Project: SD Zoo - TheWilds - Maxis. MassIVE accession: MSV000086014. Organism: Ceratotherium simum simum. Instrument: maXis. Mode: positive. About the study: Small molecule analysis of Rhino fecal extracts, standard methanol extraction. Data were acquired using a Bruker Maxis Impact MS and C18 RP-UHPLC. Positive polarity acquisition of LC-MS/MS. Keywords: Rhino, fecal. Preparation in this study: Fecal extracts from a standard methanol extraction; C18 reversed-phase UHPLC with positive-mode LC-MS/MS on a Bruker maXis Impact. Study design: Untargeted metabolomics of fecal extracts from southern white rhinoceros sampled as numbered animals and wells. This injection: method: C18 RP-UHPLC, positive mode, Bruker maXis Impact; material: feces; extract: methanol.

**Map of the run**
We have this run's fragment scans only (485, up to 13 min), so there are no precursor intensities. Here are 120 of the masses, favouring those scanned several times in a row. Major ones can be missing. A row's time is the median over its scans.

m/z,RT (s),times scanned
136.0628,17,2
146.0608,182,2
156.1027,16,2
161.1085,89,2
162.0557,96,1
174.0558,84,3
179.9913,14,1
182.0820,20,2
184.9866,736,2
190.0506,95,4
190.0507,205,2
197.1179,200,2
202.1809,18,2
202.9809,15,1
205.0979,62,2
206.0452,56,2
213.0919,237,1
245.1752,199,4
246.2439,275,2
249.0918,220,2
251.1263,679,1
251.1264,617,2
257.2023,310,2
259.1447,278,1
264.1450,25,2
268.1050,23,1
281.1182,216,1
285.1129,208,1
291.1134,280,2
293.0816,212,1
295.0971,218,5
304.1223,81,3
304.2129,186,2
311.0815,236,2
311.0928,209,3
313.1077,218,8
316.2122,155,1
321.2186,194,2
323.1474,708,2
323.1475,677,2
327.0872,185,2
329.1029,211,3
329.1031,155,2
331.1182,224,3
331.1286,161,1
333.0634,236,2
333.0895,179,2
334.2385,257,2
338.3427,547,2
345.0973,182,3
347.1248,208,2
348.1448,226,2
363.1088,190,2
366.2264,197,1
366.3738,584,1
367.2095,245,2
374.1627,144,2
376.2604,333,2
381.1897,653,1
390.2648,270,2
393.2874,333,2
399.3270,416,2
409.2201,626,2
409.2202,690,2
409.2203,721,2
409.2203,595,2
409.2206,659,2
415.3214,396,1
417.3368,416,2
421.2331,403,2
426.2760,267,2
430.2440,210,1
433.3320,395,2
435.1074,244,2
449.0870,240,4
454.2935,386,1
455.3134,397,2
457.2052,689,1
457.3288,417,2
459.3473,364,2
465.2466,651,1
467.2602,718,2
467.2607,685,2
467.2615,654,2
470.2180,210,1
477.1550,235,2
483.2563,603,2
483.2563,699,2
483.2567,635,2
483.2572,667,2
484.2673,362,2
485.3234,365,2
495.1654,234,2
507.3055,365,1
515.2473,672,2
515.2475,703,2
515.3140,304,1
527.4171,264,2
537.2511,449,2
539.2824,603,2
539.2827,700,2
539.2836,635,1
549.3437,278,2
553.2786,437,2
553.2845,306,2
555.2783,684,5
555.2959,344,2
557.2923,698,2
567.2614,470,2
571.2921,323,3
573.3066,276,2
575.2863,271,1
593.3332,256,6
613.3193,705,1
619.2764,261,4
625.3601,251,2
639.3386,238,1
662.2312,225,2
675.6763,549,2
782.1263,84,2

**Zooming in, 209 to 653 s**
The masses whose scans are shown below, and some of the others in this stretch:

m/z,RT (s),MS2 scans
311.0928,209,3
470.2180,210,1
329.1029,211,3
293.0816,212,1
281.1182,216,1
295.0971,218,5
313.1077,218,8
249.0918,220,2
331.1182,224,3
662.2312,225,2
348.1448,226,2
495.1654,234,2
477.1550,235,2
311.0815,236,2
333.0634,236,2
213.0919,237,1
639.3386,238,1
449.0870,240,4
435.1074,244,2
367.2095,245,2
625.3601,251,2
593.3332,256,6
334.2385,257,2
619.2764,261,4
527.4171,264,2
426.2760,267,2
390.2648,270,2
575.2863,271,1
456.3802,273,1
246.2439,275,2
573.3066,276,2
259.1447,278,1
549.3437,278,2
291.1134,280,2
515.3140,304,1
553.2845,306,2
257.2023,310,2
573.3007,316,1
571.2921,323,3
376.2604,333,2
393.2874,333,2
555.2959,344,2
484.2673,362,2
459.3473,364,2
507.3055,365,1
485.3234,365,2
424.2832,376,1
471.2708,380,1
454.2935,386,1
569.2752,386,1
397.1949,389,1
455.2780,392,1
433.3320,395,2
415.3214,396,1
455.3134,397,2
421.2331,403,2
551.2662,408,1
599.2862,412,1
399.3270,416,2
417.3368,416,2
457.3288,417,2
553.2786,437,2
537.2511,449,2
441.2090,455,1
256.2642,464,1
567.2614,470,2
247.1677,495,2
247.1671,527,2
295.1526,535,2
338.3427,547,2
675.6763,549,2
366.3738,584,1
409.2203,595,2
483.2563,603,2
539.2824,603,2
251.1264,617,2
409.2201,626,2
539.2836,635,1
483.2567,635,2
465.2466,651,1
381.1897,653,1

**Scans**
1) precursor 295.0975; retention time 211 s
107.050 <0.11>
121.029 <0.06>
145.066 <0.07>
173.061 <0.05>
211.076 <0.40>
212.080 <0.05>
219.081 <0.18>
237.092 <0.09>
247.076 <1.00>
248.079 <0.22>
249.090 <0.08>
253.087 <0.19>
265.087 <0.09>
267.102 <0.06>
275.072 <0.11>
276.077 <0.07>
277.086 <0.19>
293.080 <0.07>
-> The ion is C18H15O4+. Estimated probability 0.99.
Peaks: m/z 107.050 C7H7O+ loss of C11H8O3 | m/z 121.029 C7H5O2+ loss of C11H10O2 | m/z 145.066 C10H9O+ loss of C8H6O3 | m/z 173.061 C11H9O2+ loss of C7H6O2 | m/z 211.076 C14H11O2+ loss of C4H4O2 | m/z 219.081 C16H11O+ loss of C2H4O3 | m/z 237.092 C16H13O2+ loss of C2H2O2 | m/z 247.076 C17H11O2+ loss of CH4O2 | m/z 253.087 C16H13O3+ loss of C2H2O | m/z 265.087 C17H13O3+ loss of CH2O | m/z 267.102 C17H15O3+ loss of CO | m/z 277.086 C18H13O3+ loss of H2O

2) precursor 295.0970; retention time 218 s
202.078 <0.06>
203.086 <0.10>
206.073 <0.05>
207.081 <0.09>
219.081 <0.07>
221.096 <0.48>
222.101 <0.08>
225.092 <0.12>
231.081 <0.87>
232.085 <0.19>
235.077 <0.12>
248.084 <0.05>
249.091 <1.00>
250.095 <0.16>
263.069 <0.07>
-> The ion is C18H15O4+. Estimated probability 1.00.
Peaks: m/z 203.086 C16H11+ loss of C2H4O4 | m/z 207.081 C15H11O+ loss of C3H4O3 | m/z 219.081 C16H11O+ loss of C2H4O3 | m/z 221.096 C16H13O+ loss of C2H2O3 | m/z 225.092 C15H13O2+ loss of C3H2O2 | m/z 231.081 C17H11O+ loss of CH2O2 + H2O | m/z 235.077 C16H11O2+ loss of C2H4O2 | m/z 249.091 C17H13O2+ loss of CH2O2 | m/z 263.069 C17H11O3+ loss of CH4O

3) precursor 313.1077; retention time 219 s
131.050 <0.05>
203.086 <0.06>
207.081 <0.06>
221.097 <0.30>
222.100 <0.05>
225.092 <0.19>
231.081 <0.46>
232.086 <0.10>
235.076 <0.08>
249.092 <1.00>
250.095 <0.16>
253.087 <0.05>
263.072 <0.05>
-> C18H17O5+; most likely C18H16O5 as [M+H]+. No structure assigned. Estimated probability 0.97.
Peaks: m/z 131.050 C9H7O+ loss of C9H10O4 | m/z 203.086 C16H11+ loss of C2H6O5 | m/z 207.081 C15H11O+ loss of C3H6O4 | m/z 221.097 C16H13O+ loss of C2H4O4 | m/z 225.092 C15H13O2+ loss of C3H4O3 | m/z 231.081 C17H11O+ | m/z 235.076 C16H11O2+ loss of C2H6O3 | m/z 249.092 C17H13O2+ loss of CH2O2 + H2O | m/z 253.087 C16H13O3+ loss of C2H4O2 | m/z 263.072 C17H11O3+

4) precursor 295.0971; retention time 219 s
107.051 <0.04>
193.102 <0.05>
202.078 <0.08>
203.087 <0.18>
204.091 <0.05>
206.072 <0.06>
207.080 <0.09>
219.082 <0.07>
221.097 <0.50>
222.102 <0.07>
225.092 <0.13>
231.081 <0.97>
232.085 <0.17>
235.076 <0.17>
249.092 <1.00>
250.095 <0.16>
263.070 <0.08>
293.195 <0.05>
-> The ion is C18H15O4+. Estimated probability 1.00.
Peaks: m/z 107.051 C7H7O+ loss of C11H8O3 | m/z 193.102 C15H13+ loss of C3H2O4 | m/z 203.087 C16H11+ loss of C2H4O4 | m/z 207.080 C15H11O+ loss of C3H4O3 | m/z 219.082 C16H11O+ loss of C2H4O3 | m/z 221.097 C16H13O+ loss of C2H2O3 | m/z 225.092 C15H13O2+ loss of C3H2O2 | m/z 231.081 C17H11O+ loss of CH2O2 + H2O | m/z 235.076 C16H11O2+ loss of C2H4O2 | m/z 249.092 C17H13O2+ loss of CH2O2 | m/z 263.070 C17H11O3+ loss of CH4O

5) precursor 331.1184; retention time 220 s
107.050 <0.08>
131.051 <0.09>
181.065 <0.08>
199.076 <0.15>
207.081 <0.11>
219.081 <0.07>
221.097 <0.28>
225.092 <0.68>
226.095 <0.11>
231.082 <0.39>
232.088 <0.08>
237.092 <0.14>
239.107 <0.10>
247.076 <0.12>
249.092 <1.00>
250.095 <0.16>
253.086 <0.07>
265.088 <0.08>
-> C18H19O6+; most likely C18H18O6 as [M+H]+. No structure assigned. Estimated probability 0.96.
Peaks: m/z 107.050 C7H7O+ | m/z 131.051 C9H7O+ | m/z 181.065 C13H9O+ loss of C5H10O5 | m/z 199.076 C13H11O2+ loss of C5H8O4 | m/z 207.081 C15H11O+ loss of C3H8O5 | m/z 219.081 C16H11O+ | m/z 221.097 C16H13O+ loss of C2H6O5 | m/z 225.092 C15H13O2+ loss of C3H6O4 | m/z 231.082 C17H11O+ | m/z 237.092 C16H13O2+ loss of C2H6O4 | m/z 239.107 C16H15O2+ loss of C2H4O4 | m/z 247.076 C17H11O2+ | m/z 249.092 C17H13O2+ | m/z 253.086 C16H13O3+ loss of C2H6O3 | m/z 265.088 C17H13O3+

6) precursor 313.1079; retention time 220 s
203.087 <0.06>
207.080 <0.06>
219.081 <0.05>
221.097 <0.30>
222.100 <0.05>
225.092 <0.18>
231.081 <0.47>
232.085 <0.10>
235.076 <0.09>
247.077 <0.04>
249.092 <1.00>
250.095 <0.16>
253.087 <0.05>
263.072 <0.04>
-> C18H17O5+; most likely C18H16O5 as [M+H]+. No structure assigned. Estimated probability 0.97.
Peaks: m/z 203.087 C16H11+ loss of C2H6O5 | m/z 207.080 C15H11O+ loss of C3H6O4 | m/z 219.081 C16H11O+ loss of C2H6O4 | m/z 221.097 C16H13O+ loss of C2H4O4 | m/z 225.092 C15H13O2+ loss of C3H4O3 | m/z 231.081 C17H11O+ | m/z 235.076 C16H11O2+ loss of C2H6O3 | m/z 247.077 C17H11O2+ | m/z 249.092 C17H13O2+ loss of CH2O2 + H2O | m/z 253.087 C16H13O3+ loss of C2H4O2 | m/z 263.072 C17H11O3+

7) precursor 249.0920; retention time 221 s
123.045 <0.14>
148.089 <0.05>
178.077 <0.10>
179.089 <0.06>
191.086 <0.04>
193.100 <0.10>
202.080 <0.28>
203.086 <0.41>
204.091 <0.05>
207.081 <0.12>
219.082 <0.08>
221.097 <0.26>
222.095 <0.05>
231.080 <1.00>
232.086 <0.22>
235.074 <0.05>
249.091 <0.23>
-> The ion is C17H13O2+. Estimated probability 1.00.
Peaks: m/z 191.086 C15H11+ loss of C2H2O2 | m/z 193.100 C15H13+ loss of C2O2 | m/z 203.086 C16H11+ loss of CH2O2 | m/z 207.081 C15H11O+ loss of C2H2O | m/z 219.082 C16H11O+ loss of CH2O | m/z 221.097 C16H13O+ loss of CO | m/z 231.080 C17H11O+ loss of H2O | m/z 235.074 C16H11O2+ loss of CH2 | m/z 249.091 C17H13O2+ precursor

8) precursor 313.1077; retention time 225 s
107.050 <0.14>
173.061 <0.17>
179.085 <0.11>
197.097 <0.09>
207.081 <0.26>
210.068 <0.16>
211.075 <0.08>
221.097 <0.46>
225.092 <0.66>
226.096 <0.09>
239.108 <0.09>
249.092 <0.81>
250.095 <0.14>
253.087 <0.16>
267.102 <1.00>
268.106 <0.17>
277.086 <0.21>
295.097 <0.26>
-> The ion is C18H17O5+. Estimated probability 1.00.
Peaks: m/z 107.050 C7H7O+ | m/z 173.061 C11H9O2+ loss of C7H8O3 | m/z 179.085 C14H11+ loss of C4H6O5 | m/z 197.097 C14H13O+ loss of C4H4O4 | m/z 207.081 C15H11O+ loss of C3H6O4 | m/z 211.075 C14H11O2+ loss of C4H6O3 | m/z 221.097 C16H13O+ loss of C2H4O4 | m/z 225.092 C15H13O2+ loss of C3H4O3 | m/z 239.108 C16H15O2+ loss of C2H2O3 | m/z 249.092 C17H13O2+ loss of CH2O2 + H2O | m/z 253.087 C16H13O3+ loss of C2H4O2 | m/z 267.102 C17H15O3+ loss of CH2O2 | m/z 277.086 C18H13O3+ loss of 2 H2O | m/z 295.097 C18H15O4+ loss of H2O

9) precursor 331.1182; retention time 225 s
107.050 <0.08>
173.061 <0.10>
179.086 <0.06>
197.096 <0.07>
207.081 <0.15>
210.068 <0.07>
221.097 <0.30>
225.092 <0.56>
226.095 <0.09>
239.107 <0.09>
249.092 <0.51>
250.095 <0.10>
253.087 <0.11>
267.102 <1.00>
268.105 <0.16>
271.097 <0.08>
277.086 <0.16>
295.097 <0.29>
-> C18H19O6+; most likely C18H18O6 as [M+H]+. No structure assigned. Estimated probability 1.00.
Peaks: m/z 107.050 C7H7O+ | m/z 173.061 C11H9O2+ loss of C7H10O4 | m/z 179.086 C14H11+ loss of C4H8O6 | m/z 197.096 C14H13O+ loss of C4H6O5 | m/z 207.081 C15H11O+ loss of C3H8O5 | m/z 221.097 C16H13O+ loss of C2H6O5 | m/z 225.092 C15H13O2+ loss of C3H6O4 | m/z 239.107 C16H15O2+ loss of C2H4O4 | m/z 249.092 C17H13O2+ | m/z 253.087 C16H13O3+ loss of C2H6O3 | m/z 267.102 C17H15O3+ loss of CH2O2 + H2O | m/z 271.097 C16H15O4+ loss of C2H4O2 | m/z 277.086 C18H13O3+ loss of 3 H2O | m/z 295.097 C18H15O4+ loss of 2 H2O

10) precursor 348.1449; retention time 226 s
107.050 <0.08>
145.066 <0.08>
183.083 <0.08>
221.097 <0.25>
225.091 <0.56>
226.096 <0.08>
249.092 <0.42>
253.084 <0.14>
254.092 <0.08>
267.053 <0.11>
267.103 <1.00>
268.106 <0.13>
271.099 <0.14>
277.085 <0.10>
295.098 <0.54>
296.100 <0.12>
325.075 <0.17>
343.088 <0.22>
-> Elutes with scan 5, and together they fit one molecule, C18H18O6, as [M+H]+ there and [M+NH4]+ here. The ion is then C18H22NO6+.
Peaks: m/z 107.050 C7H7O+ | m/z 145.066 C10H9O+ | m/z 183.083 C13H11O+ loss of C5H11NO5 | m/z 221.097 C16H13O+ | m/z 225.091 C15H13O2+ loss of C3H9NO4 | m/z 249.092 C17H13O2+ | m/z 267.103 C17H15O3+ | m/z 271.099 C16H15O4+ loss of C2H7NO2 | m/z 277.085 C18H13O3+ | m/z 295.098 C18H15O4+ loss of 2 H2O + NH3

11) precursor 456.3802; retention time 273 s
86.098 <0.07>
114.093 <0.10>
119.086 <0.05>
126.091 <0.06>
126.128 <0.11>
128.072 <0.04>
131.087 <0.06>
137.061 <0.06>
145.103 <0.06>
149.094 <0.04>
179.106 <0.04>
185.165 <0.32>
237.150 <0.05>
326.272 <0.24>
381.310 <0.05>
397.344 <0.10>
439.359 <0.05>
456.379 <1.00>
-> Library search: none. Ranked ion formulas (unconfirmed): C25H50N3O4+ 0.31. Precursor loses NH3 to 439.359. By mass alone: 145.103 C11H13+, 126.128 C8H16N+, 86.098 C5H12N+.

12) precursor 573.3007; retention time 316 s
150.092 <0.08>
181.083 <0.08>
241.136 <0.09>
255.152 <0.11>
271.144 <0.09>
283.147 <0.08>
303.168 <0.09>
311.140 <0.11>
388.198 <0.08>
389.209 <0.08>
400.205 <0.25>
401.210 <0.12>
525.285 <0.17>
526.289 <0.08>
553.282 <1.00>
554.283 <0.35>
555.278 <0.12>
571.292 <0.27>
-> Ion formula probably C33H39N4O5+. What was isolated is the M+2 isotope of that ion. Estimated probability 0.72.

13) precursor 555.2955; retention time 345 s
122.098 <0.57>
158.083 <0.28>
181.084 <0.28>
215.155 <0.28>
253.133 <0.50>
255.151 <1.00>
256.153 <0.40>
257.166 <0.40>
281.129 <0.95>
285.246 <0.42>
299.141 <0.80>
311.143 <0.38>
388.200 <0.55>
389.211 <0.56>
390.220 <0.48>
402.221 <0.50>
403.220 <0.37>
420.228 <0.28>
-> C33H39N4O4+; most likely C33H38N4O4 as [M+H]+. No structure assigned. Estimated probability 0.74.
Peaks: m/z 122.098 C8H12N+ | m/z 158.083 C7H12NO3+ | m/z 215.155 C14H19N2+ | m/z 255.151 C16H19N2O+ | m/z 299.141 C17H19N2O3+ | m/z 388.200 C24H26N3O2+ loss of C9H13NO2 | m/z 389.211 C26H29O3+ loss of C7H10N4O | m/z 420.228 C25H30N3O3+ loss of C8H9NO

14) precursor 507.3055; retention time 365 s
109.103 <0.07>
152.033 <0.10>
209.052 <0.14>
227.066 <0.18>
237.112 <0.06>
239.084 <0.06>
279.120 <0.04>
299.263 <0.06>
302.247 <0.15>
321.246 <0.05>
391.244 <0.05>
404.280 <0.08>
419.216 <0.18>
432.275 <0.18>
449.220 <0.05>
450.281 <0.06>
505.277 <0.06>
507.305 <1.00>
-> C25H44N2NaO7+; most likely C25H44N2O7 as [M+Na]+. No structure assigned. Estimated probability 0.89. Likely class: Carboxylic acids and derivatives. A better scan would help confirm this.
Possible structures for C25H44N2O7 [M+Na]+ (probability): O=CCCCCCCCCCCCCCCCCC(=O)NC(CCC(=O)NCC(=O)O)C(=O)O, p=35% | not listed, p=65%
Peaks: m/z 109.103 C8H13+ | m/z 152.033 C5H7NNaO3+ | m/z 419.216 C20H32N2NaO6+ loss of C5H12O | m/z 432.275 C23H39NNaO5+ loss of C2H5NO2 | m/z 450.281 C23H41NNaO6+ loss of C2H3NO | m/z 507.305 C25H44N2NaO7+ precursor

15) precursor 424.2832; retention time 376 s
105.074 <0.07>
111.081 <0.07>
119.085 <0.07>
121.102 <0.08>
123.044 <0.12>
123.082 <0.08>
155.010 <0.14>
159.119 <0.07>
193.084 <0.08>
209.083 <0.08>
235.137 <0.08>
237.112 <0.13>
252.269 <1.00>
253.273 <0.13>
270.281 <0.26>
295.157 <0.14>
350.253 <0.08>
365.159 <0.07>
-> Ion formula probably C20H43NO6P+. A better scan would help confirm this. Estimated probability 0.79.
Peaks: m/z 111.081 C7H11O+ | m/z 119.085 C9H11+ | m/z 121.102 C9H13+ | m/z 123.082 C8H11O+ | m/z 155.010 C3H8O5P+ | m/z 159.119 C12H15+ | m/z 252.269 C17H34N+ loss of C3H9O6P | m/z 270.281 C17H36NO+ loss of C3H7O5P

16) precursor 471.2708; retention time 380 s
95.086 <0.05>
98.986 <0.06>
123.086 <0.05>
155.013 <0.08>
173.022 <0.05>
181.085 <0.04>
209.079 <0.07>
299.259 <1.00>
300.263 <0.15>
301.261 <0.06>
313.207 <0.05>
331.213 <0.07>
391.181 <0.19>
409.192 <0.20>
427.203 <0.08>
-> Likely the lipid LPG 15:0 (C21H43O9P, [M+H]+). Estimated probability 0.87.
Peaks: m/z 95.086 C7H11+ | m/z 98.986 H4O4P+ | m/z 173.022 C3H10O6P+ | m/z 181.085 C10H13O3+ | m/z 299.259 C18H35O3+ loss of C3H9O6P | m/z 331.213 C17H31O6+

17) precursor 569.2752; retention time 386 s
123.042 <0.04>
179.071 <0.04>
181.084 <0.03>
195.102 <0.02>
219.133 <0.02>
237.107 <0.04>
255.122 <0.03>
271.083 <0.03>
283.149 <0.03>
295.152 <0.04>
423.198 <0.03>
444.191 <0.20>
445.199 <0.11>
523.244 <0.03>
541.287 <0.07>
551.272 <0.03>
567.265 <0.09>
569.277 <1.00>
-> C33H37N4O5+; most likely C33H36N4O5 as [M+H]+. No structure assigned. A better scan would help confirm this. Estimated probability 0.74.
Possible structures for C33H36N4O5 [M+H]+ (probability): C=CC1C2=Cc3[nH]c(c(CCC(=O)O)c3C)C=c3[nH]c(c(C)c3CCC(=O)O)=Cc3[nH]c(c(=CO)c3C)=CC(=C1C)N2, p=15% | C=Cc1c2[nH]c(c1C)C=C1NC(Cc3[nH]c(c(CCC(=O)O)c3C)C=c3[nH]c(c(C)c3CCC(=O)O)=C2)C(C)=C1C=O, p=12% | C=Cc1c2[nH]c(c1C)C=c1[nH]c(c(CCC(=O)O)c1C)=Cc1[nH]c(c(C)c1CCC(=O)O)C=c1[nH]c(c(C)c1CO)=C2, p=3% | not listed, p=70%
Peaks: m/z 179.071 C10H11O3+ | m/z 181.084 C5H13N2O5+ | m/z 219.133 C9H19N2O4+ | m/z 271.083 C13H11N4O3+ | m/z 295.152 C23H19+ | m/z 444.191 C26H26N3O4+ loss of C7H11NO | m/z 445.199 C30H25N2O2+ | m/z 523.244 C31H31N4O4+ loss of C2H6O | m/z 541.287 C32H37N4O4+ loss of CO | m/z 551.272 C33H35N4O4+ loss of H2O | m/z 569.277 C33H37N4O5+ precursor

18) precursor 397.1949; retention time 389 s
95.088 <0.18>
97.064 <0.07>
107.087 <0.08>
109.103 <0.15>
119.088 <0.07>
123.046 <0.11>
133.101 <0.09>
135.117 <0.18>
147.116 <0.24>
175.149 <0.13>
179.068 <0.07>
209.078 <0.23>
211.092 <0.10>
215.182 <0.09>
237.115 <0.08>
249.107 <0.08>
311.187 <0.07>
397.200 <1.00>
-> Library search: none. Ranked ion formulas (unconfirmed): C23H29N2O2S+ 0.15. By mass alone: 109.103 C8H13+, 107.087 C8H11+.

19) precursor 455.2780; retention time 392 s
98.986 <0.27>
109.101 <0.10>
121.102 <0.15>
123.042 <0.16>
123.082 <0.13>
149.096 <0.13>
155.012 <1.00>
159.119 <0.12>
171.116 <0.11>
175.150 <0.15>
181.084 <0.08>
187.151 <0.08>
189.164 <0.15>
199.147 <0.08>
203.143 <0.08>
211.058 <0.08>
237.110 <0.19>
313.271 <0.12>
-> Ion formula probably C26H40NaO5+. A better scan would help confirm this. Estimated probability 0.70.
Peaks: m/z 121.102 C9H13+ | m/z 123.082 C8H11O+ | m/z 159.119 C12H15+ | m/z 175.150 C13H19+ | m/z 181.084 C8H14NaO3+ | m/z 187.151 C14H19+

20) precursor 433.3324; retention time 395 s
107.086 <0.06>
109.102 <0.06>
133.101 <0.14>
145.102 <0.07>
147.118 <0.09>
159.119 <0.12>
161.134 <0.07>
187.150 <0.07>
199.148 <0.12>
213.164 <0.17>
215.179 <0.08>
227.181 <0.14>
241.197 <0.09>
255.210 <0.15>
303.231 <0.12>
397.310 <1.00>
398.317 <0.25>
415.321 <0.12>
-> Neutral formula C27H46O5 ([M+H-H2O]+); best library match trihydroxycholestanoic acid, SMILES OC1CCC2(C)C(C1)CC(O)C1C2CC(O)C2(C)C(C(C)CCCC(C)C(=O)O)CCC12. Compound class: Steroids and steroid derivatives.
Peaks: m/z 107.086 C8H11+ | m/z 109.102 C8H13+ | m/z 133.101 C10H13+ | m/z 145.102 C11H13+ | m/z 147.118 C11H15+ | m/z 159.119 C12H15+ | m/z 161.134 C12H17+ | m/z 187.150 C14H19+ | m/z 199.148 C15H19+ | m/z 213.164 C16H21+ | m/z 215.179 C16H23+ | m/z 227.181 C17H23+ | m/z 241.197 C18H25+ loss of C9H20O4 | m/z 255.210 C19H27+ loss of C8H18O4 | m/z 303.231 C20H31O2+ loss of C7H14O2 | m/z 397.310 C27H41O2+ loss of 2 H2O | m/z 415.321 C27H43O3+ loss of H2O

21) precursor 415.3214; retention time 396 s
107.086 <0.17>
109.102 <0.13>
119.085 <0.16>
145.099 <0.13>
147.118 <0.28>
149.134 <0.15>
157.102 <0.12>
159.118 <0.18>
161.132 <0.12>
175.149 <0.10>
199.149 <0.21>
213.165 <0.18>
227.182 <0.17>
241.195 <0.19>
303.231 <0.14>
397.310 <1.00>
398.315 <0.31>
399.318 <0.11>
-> Comes out with scan 20, and the two masses fit one molecule, C27H46O5, as [M+H-H2O]+ there and [M+H-2H2O]+ here. Tentatively trihydroxycholestanoic acid, CC(CCCC(C)C1CCC2C3C(O)CC4CC(O)CCC4(C)C3CC(O)C12C)C(=O)O or a related isomer (C27H46O5, [M+H-2H2O]+). Estimated probability 0.63. Likely class: Steroids and steroid derivatives.
Possible structures for C27H46O5 [M+H-2H2O]+ (probability): trihydroxycholestanoic acid, CC(CCCC(C)C1CCC2C3C(O)CC4CC(O)CCC4(C)C3CC(O)C12C)C(=O)O, p=16% | CCC1C(O)C2C(CC(O)C3(C)C(C(C)CC(C)C(=O)O)CCC23)C2(C)CCC(O)CC12, p=3% | not listed, p=81%
Peaks: m/z 107.086 C8H11+ | m/z 109.102 C8H13+ | m/z 119.085 C9H11+ | m/z 147.118 C11H15+ | m/z 149.134 C11H17+ | m/z 157.102 C12H13+ | m/z 159.118 C12H15+ | m/z 161.132 C12H17+ | m/z 175.149 C13H19+ | m/z 199.149 C15H19+ | m/z 213.165 C16H21+ | m/z 227.182 C17H23+ loss of C10H20O3 | m/z 241.195 C18H25+ loss of C9H18O3 | m/z 303.231 C20H31O2+ loss of C7H12O | m/z 397.310 C27H41O2+ loss of H2O

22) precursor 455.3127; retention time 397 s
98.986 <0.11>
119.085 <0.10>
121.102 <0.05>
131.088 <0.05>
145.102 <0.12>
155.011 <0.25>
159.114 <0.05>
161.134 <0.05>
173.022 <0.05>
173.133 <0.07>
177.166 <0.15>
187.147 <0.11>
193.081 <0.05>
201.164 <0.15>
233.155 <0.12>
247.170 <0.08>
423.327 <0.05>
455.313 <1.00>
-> Ion formula probably C27H44NaO4+. A better scan would help confirm this. Estimated probability 0.68.
Possible structures for C27H44O4 [M+Na]+ (probability): Calcitetrol, C=C1C(=CC=C2CCCC3(C)C2CCC3C(C)CCC(O)C(C)(C)O)CC(O)CC1O, p=14% | not listed, p=86%
Peaks: m/z 121.102 C9H13+ | m/z 131.088 C10H11+ | m/z 145.102 C11H13+ | m/z 161.134 C12H17+ | m/z 173.022 C8H6NaO3+ | m/z 173.133 C13H17+ | m/z 177.166 C13H21+ | m/z 455.313 C27H44NaO4+ precursor

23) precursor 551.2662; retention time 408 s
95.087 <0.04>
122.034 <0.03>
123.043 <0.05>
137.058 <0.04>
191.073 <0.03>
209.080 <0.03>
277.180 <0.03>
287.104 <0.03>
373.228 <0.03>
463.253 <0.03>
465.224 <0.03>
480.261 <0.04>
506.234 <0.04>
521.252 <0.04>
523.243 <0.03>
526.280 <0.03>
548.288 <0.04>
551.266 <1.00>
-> Ion formula probably C33H35N4O4+. A better scan would help confirm this. Estimated probability 0.73.
Peaks: m/z 95.087 C7H11+ | m/z 122.034 C5H4N3O+ | m/z 137.058 C3H9N2O4+ | m/z 191.073 C11H11O3+ | m/z 277.180 C17H25O3+ | m/z 287.104 C15H15N2O4+ | m/z 463.253 C30H31N4O+ loss of C3H4O3 | m/z 465.224 C30H29N2O3+ loss of C3H6N2O | m/z 480.261 C32H34NO3+ loss of CHN3O | m/z 523.243 C31H31N4O4+ loss of C2H4 | m/z 551.266 C33H35N4O4+ precursor

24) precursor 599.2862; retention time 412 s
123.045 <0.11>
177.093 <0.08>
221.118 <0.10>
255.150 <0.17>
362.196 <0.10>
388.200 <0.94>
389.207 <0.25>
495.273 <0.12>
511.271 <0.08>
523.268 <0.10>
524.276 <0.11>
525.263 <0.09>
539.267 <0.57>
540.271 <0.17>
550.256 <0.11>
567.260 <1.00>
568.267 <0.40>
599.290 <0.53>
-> C34H39N4O6+; most likely C34H38N4O6 as [M+H]+. No structure assigned. Estimated probability 0.89. Likely class: Tetrapyrroles and derivatives. A better scan would help confirm this.
Possible structures for C34H38N4O6 [M+H]+ (probability): CCc1c2[nH]c(c1C)C=c1[nH]c(c(C)c1=CO)C=C1NC(C3=c4[nH]c(c(C)c4C(=O)C3C(=O)OC)=C2)C(CCC(=O)O)C1C, p=11% | CCc1c2[nH]c(c1=CO)=Cc1[nH]c(c(C)c1C)C=C1NC(C3=c4[nH]c(c(C)c4C(=O)C3C(=O)OC)=C2)C(CCC(=O)O)C1C, p=6% | not listed, p=83%
Peaks: m/z 177.093 C11H13O2+ | m/z 221.118 C13H17O3+ | m/z 511.271 C31H35N4O3+ loss of C3H4O3 | m/z 539.267 C32H35N4O4+ loss of C2H4O2 | m/z 567.260 C33H35N4O5+ loss of CH4O | m/z 599.290 C34H39N4O6+ precursor

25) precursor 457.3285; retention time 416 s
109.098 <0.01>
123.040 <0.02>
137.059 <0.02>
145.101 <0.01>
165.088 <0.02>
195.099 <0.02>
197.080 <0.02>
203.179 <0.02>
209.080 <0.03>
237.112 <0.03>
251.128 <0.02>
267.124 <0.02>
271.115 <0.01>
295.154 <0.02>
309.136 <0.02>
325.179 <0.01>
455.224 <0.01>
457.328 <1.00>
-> Ion formula probably C27H46NaO4+. A better scan would help confirm this. Estimated probability 0.76.
Peaks: m/z 195.099 C9H16NaO3+ | m/z 457.328 C27H46NaO4+ precursor

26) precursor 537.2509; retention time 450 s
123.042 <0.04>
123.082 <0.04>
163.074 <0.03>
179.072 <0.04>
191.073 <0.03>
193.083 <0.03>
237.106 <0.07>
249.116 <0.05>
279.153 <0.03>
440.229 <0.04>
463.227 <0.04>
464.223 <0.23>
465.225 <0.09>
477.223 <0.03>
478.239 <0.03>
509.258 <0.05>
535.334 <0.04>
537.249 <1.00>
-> C32H33N4O4+; most likely C32H32N4O4 as [M+H]+. No structure assigned. A better scan would help confirm this. Estimated probability 0.75.
Possible structures for C32H32N4O4 [M+H]+ (probability): C=Cc1c(C)c2cc3nc(cc4[nH]c(cc5nc(cc1[nH]2)C(C)=C5CC)c(C)c4C(=O)O)C(CCC(=O)O)=C3C, p=8% | CCC1=C(C)C2=CC3=NC(=CC4=NC(=CC5=NC(=CC1=N2)C(C)=C5)C(C)=C4CCC(=O)O)C(CCC(=O)O)=C3C, p=4% | not listed, p=88%
Peaks: m/z 123.082 C8H11O+ | m/z 163.074 C5H11N2O4+ | m/z 179.072 C10H11O3+ | m/z 191.073 C11H11O3+ | m/z 279.153 C18H19N2O+ | m/z 440.229 C29H30NO3+ loss of C3H3N3O | m/z 464.223 C31H30NO3+ loss of CH3N3O | m/z 477.223 C31H29N2O3+ loss of CH4N2O | m/z 509.258 C31H33N4O3+ loss of CO | m/z 537.249 C32H33N4O4+ precursor

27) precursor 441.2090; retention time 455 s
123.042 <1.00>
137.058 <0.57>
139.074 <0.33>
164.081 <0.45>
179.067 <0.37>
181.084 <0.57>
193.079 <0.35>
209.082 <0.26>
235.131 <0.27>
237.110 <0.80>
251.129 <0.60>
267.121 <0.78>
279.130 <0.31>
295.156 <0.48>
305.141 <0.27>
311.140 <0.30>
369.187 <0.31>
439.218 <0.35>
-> C20H34NaO9+; most likely C20H34O9 as [M+Na]+. No structure assigned. A better scan would help confirm this. Estimated probability 0.80.
Peaks: m/z 137.058 C6H10NaO2+ | m/z 139.074 C6H12NaO2+ | m/z 179.067 C8H12NaO3+ | m/z 181.084 C8H14NaO3+ | m/z 209.082 C11H13O4+ | m/z 235.131 C12H20NaO3+ | m/z 267.121 C12H20NaO5+ loss of C8H14O4 | m/z 369.187 C17H30NaO7+ loss of C3H4O2

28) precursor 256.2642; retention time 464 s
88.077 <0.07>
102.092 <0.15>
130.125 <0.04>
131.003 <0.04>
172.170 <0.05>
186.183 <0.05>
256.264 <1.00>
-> Tentatively amylamine-C11:0, CCCCCCCCCCC(=O)NCCCCC or a related isomer (C16H33NO, [M+H]+). Estimated probability 0.59.
Peaks: m/z 88.077 C4H10NO+ loss of C12H24 | m/z 102.092 C5H12NO+ loss of C11H22 | m/z 130.125 C7H16NO+ loss of C9H18 | m/z 172.170 C10H22NO+ loss of C6H12 | m/z 256.264 C16H34NO+ precursor

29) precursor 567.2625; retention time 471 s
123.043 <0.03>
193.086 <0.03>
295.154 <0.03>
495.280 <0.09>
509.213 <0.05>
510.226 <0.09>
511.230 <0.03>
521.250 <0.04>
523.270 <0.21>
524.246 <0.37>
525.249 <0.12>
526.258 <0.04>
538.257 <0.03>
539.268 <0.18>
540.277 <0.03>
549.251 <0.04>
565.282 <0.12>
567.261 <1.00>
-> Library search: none. Ranked ion formulas (unconfirmed): C33H35N4O5+ 0.08. Precursor loses H2O to 549.251, CO to 539.268, CO2 to 523.270.

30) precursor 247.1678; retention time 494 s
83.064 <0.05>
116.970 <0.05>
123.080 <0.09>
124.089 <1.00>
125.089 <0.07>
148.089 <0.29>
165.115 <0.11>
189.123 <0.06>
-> Ion formula probably C12H19N6+. Estimated probability 0.74.
Peaks: m/z 124.089 C6H10N3+ loss of C6H9N3 | m/z 148.089 C8H10N3+ loss of C4H9N3 | m/z 165.115 C8H13N4+ loss of C4H6N2

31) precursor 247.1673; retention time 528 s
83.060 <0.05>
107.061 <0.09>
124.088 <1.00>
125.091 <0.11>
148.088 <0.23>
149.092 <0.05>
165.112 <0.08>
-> Ion formula probably C12H19N6+. Estimated probability 0.74.
Peaks: m/z 83.060 C4H7N2+ loss of C8H12N4 | m/z 107.061 C6H7N2+ loss of C6H12N4 | m/z 124.088 C6H10N3+ loss of C6H9N3 | m/z 148.088 C8H10N3+ loss of C4H9N3

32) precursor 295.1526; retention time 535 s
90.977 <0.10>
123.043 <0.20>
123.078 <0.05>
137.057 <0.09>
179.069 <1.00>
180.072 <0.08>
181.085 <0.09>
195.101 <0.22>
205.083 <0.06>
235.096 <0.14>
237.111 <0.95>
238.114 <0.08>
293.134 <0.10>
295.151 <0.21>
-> Ion formula probably C14H24NaO5+. Estimated probability 0.80.
Possible structures for C14H24O5 [M+Na]+ (probability): 1,2-bis[(4S)-2,2-dimethyl-1,3-dioxolan-4-yl]but-3-en-2-ol, C=CC(O)(CC1COC(C)(C)O1)C1COC(C)(C)O1, p=16% | not listed, p=84%
Peaks: m/z 123.078 C6H12NaO+ loss of C8H12O4 | m/z 137.057 C6H10NaO2+ loss of C8H14O3 | m/z 179.069 C8H12NaO3+ loss of C6H12O2 | m/z 205.083 C10H14NaO3+ loss of C4H10O2 | m/z 235.096 C11H16NaO4+ loss of C3H8O | m/z 295.151 C14H24NaO5+ precursor

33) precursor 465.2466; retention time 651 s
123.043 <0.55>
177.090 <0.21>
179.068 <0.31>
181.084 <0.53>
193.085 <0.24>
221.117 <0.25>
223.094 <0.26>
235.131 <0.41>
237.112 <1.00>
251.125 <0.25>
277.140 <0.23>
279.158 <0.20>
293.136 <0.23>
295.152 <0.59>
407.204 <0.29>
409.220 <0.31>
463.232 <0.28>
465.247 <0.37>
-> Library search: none. Ranked ion formulas (unconfirmed): C23H38NaO8+ 0.16.

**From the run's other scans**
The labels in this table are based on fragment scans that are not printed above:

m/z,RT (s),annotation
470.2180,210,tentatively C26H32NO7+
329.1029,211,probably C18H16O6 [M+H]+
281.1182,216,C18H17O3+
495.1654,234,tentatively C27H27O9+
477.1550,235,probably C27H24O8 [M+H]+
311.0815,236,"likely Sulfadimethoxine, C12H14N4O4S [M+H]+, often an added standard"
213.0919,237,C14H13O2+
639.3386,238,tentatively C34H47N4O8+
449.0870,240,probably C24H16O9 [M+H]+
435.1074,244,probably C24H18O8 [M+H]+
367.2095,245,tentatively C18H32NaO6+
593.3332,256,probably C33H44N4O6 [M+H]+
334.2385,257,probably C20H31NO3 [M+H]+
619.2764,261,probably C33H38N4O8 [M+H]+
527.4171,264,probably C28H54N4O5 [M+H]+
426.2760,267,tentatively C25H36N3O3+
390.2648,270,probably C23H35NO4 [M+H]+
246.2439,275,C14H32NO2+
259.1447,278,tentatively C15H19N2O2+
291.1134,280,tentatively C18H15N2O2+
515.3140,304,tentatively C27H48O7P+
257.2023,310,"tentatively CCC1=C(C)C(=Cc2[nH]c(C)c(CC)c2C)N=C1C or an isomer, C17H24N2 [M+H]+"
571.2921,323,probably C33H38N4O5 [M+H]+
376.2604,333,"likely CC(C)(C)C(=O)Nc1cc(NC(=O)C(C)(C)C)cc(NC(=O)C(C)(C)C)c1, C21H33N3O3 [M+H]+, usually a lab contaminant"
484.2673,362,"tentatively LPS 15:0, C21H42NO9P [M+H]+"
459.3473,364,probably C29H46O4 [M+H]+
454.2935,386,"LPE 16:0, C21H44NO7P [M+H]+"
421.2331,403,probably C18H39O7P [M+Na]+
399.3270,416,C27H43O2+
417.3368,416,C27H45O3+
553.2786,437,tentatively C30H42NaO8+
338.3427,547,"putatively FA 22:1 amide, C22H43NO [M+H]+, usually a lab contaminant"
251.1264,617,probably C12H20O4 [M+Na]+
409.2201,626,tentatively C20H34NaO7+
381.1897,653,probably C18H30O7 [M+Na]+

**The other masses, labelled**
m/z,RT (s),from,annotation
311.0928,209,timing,probably [M+H-H2O]+ of the molecule that gives 329.1029 (C18H16O6)
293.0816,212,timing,probably [M+H-2H2O]+ of the molecule that gives 329.1029 (C18H16O6)
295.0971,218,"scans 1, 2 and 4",C18H15O4+
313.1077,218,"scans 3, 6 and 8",probably C18H16O5 [M+H]+
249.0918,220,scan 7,C17H13O2+
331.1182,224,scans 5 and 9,probably C18H18O6 [M+H]+
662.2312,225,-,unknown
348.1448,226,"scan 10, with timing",probably [M+NH4]+ of the molecule that gives 331.1182 (C18H18O6)
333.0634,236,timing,"probably [M+Na]+ of the molecule that gives 311.0815 (likely Sulfadimethoxine), often an added standard"
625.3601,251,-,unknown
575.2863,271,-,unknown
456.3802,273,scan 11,unknown
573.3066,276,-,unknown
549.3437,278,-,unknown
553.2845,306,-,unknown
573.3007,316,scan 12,perhaps an isotope peak of C33H39N4O5+
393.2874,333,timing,"probably [M+NH4]+ of the molecule that gives 376.2604 (C21H33N3O3), usually a lab contaminant"
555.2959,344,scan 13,probably C33H38N4O4 [M+H]+
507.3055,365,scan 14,probably C25H44N2O7 [M+Na]+
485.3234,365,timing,probably [M+H]+ of the molecule that gives 507.3055 (C25H44N2O7)
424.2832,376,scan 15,tentatively C20H43NO6P+
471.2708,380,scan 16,"likely LPG 15:0, C21H43O9P [M+H]+"
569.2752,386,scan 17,probably C33H36N4O5 [M+H]+
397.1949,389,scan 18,unknown
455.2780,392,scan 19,tentatively C26H40NaO5+
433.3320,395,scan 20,"putatively trihydroxycholestanoic acid, C27H46O5 [M+H-H2O]+"
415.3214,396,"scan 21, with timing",probably [M+H-2H2O]+ of the molecule that gives 433.3320 (putatively trihydroxycholestanoic acid)
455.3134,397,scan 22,tentatively C27H44NaO4+
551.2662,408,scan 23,tentatively C33H35N4O4+
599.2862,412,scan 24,probably C34H38N4O6 [M+H]+
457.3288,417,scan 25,tentatively C27H46NaO4+
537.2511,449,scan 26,probably C32H32N4O4 [M+H]+
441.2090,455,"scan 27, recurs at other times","probably C20H34O9 [M+Na]+ (perhaps background, or a peak's tail)"
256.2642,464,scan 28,"tentatively amylamine-C11:0 or an isomer, C16H33NO [M+H]+"
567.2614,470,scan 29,unknown
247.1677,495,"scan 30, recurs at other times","tentatively C12H19N6+ (perhaps background, or a peak's tail)"
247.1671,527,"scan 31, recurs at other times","tentatively C12H19N6+ (perhaps background, or a peak's tail)"
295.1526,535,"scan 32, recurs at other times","tentatively C14H24NaO5+ (perhaps background, or a peak's tail)"
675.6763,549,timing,"probably [2M+H]+ of the molecule that gives 338.3427 (putatively FA 22:1 amide), usually a lab contaminant"
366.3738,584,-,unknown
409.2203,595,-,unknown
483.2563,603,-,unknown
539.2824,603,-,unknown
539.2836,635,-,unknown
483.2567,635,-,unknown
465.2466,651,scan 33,unknown

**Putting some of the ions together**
- At 211 s, 3 masses probably come from one molecule, C18H16O6: 329.1029 [M+H]+, 311.0928 [M+H-H2O]+ and 293.0816 [M+H-2H2O]+.
- At 224 s, 2 masses probably come from one molecule, C18H18O6: 331.1182 [M+H]+ and 348.1448 [M+NH4]+.
- At 236 s, 2 masses probably come from one molecule, likely Sulfadimethoxine (C12H14N4O4S), often an added standard: 311.0815 [M+H]+ and 333.0634 [M+Na]+.
- At 333 s, 2 masses probably come from one molecule, likely CC(C)(C)C(=O)Nc1cc(NC(=O)C(C)(C)C)cc(NC(=O)C(C)(C)C)c1 (C21H33N3O3), usually a lab contaminant: 376.2604 [M+H]+ and 393.2874 [M+NH4]+.
- At 365 s, 2 masses probably come from one molecule, C25H44N2O7: 507.3055 [M+Na]+ and 485.3234 [M+H]+.
- At 395 s, 2 masses probably come from one molecule, putatively trihydroxycholestanoic acid (C27H46O5): 433.3320 [M+H-H2O]+ and 415.3214 [M+H-2H2O]+.
- At 547 s, 2 masses probably come from one molecule, putatively FA 22:1 amide (C22H43NO), usually a lab contaminant: 338.3427 [M+H]+ and 675.6763 [2M+H]+.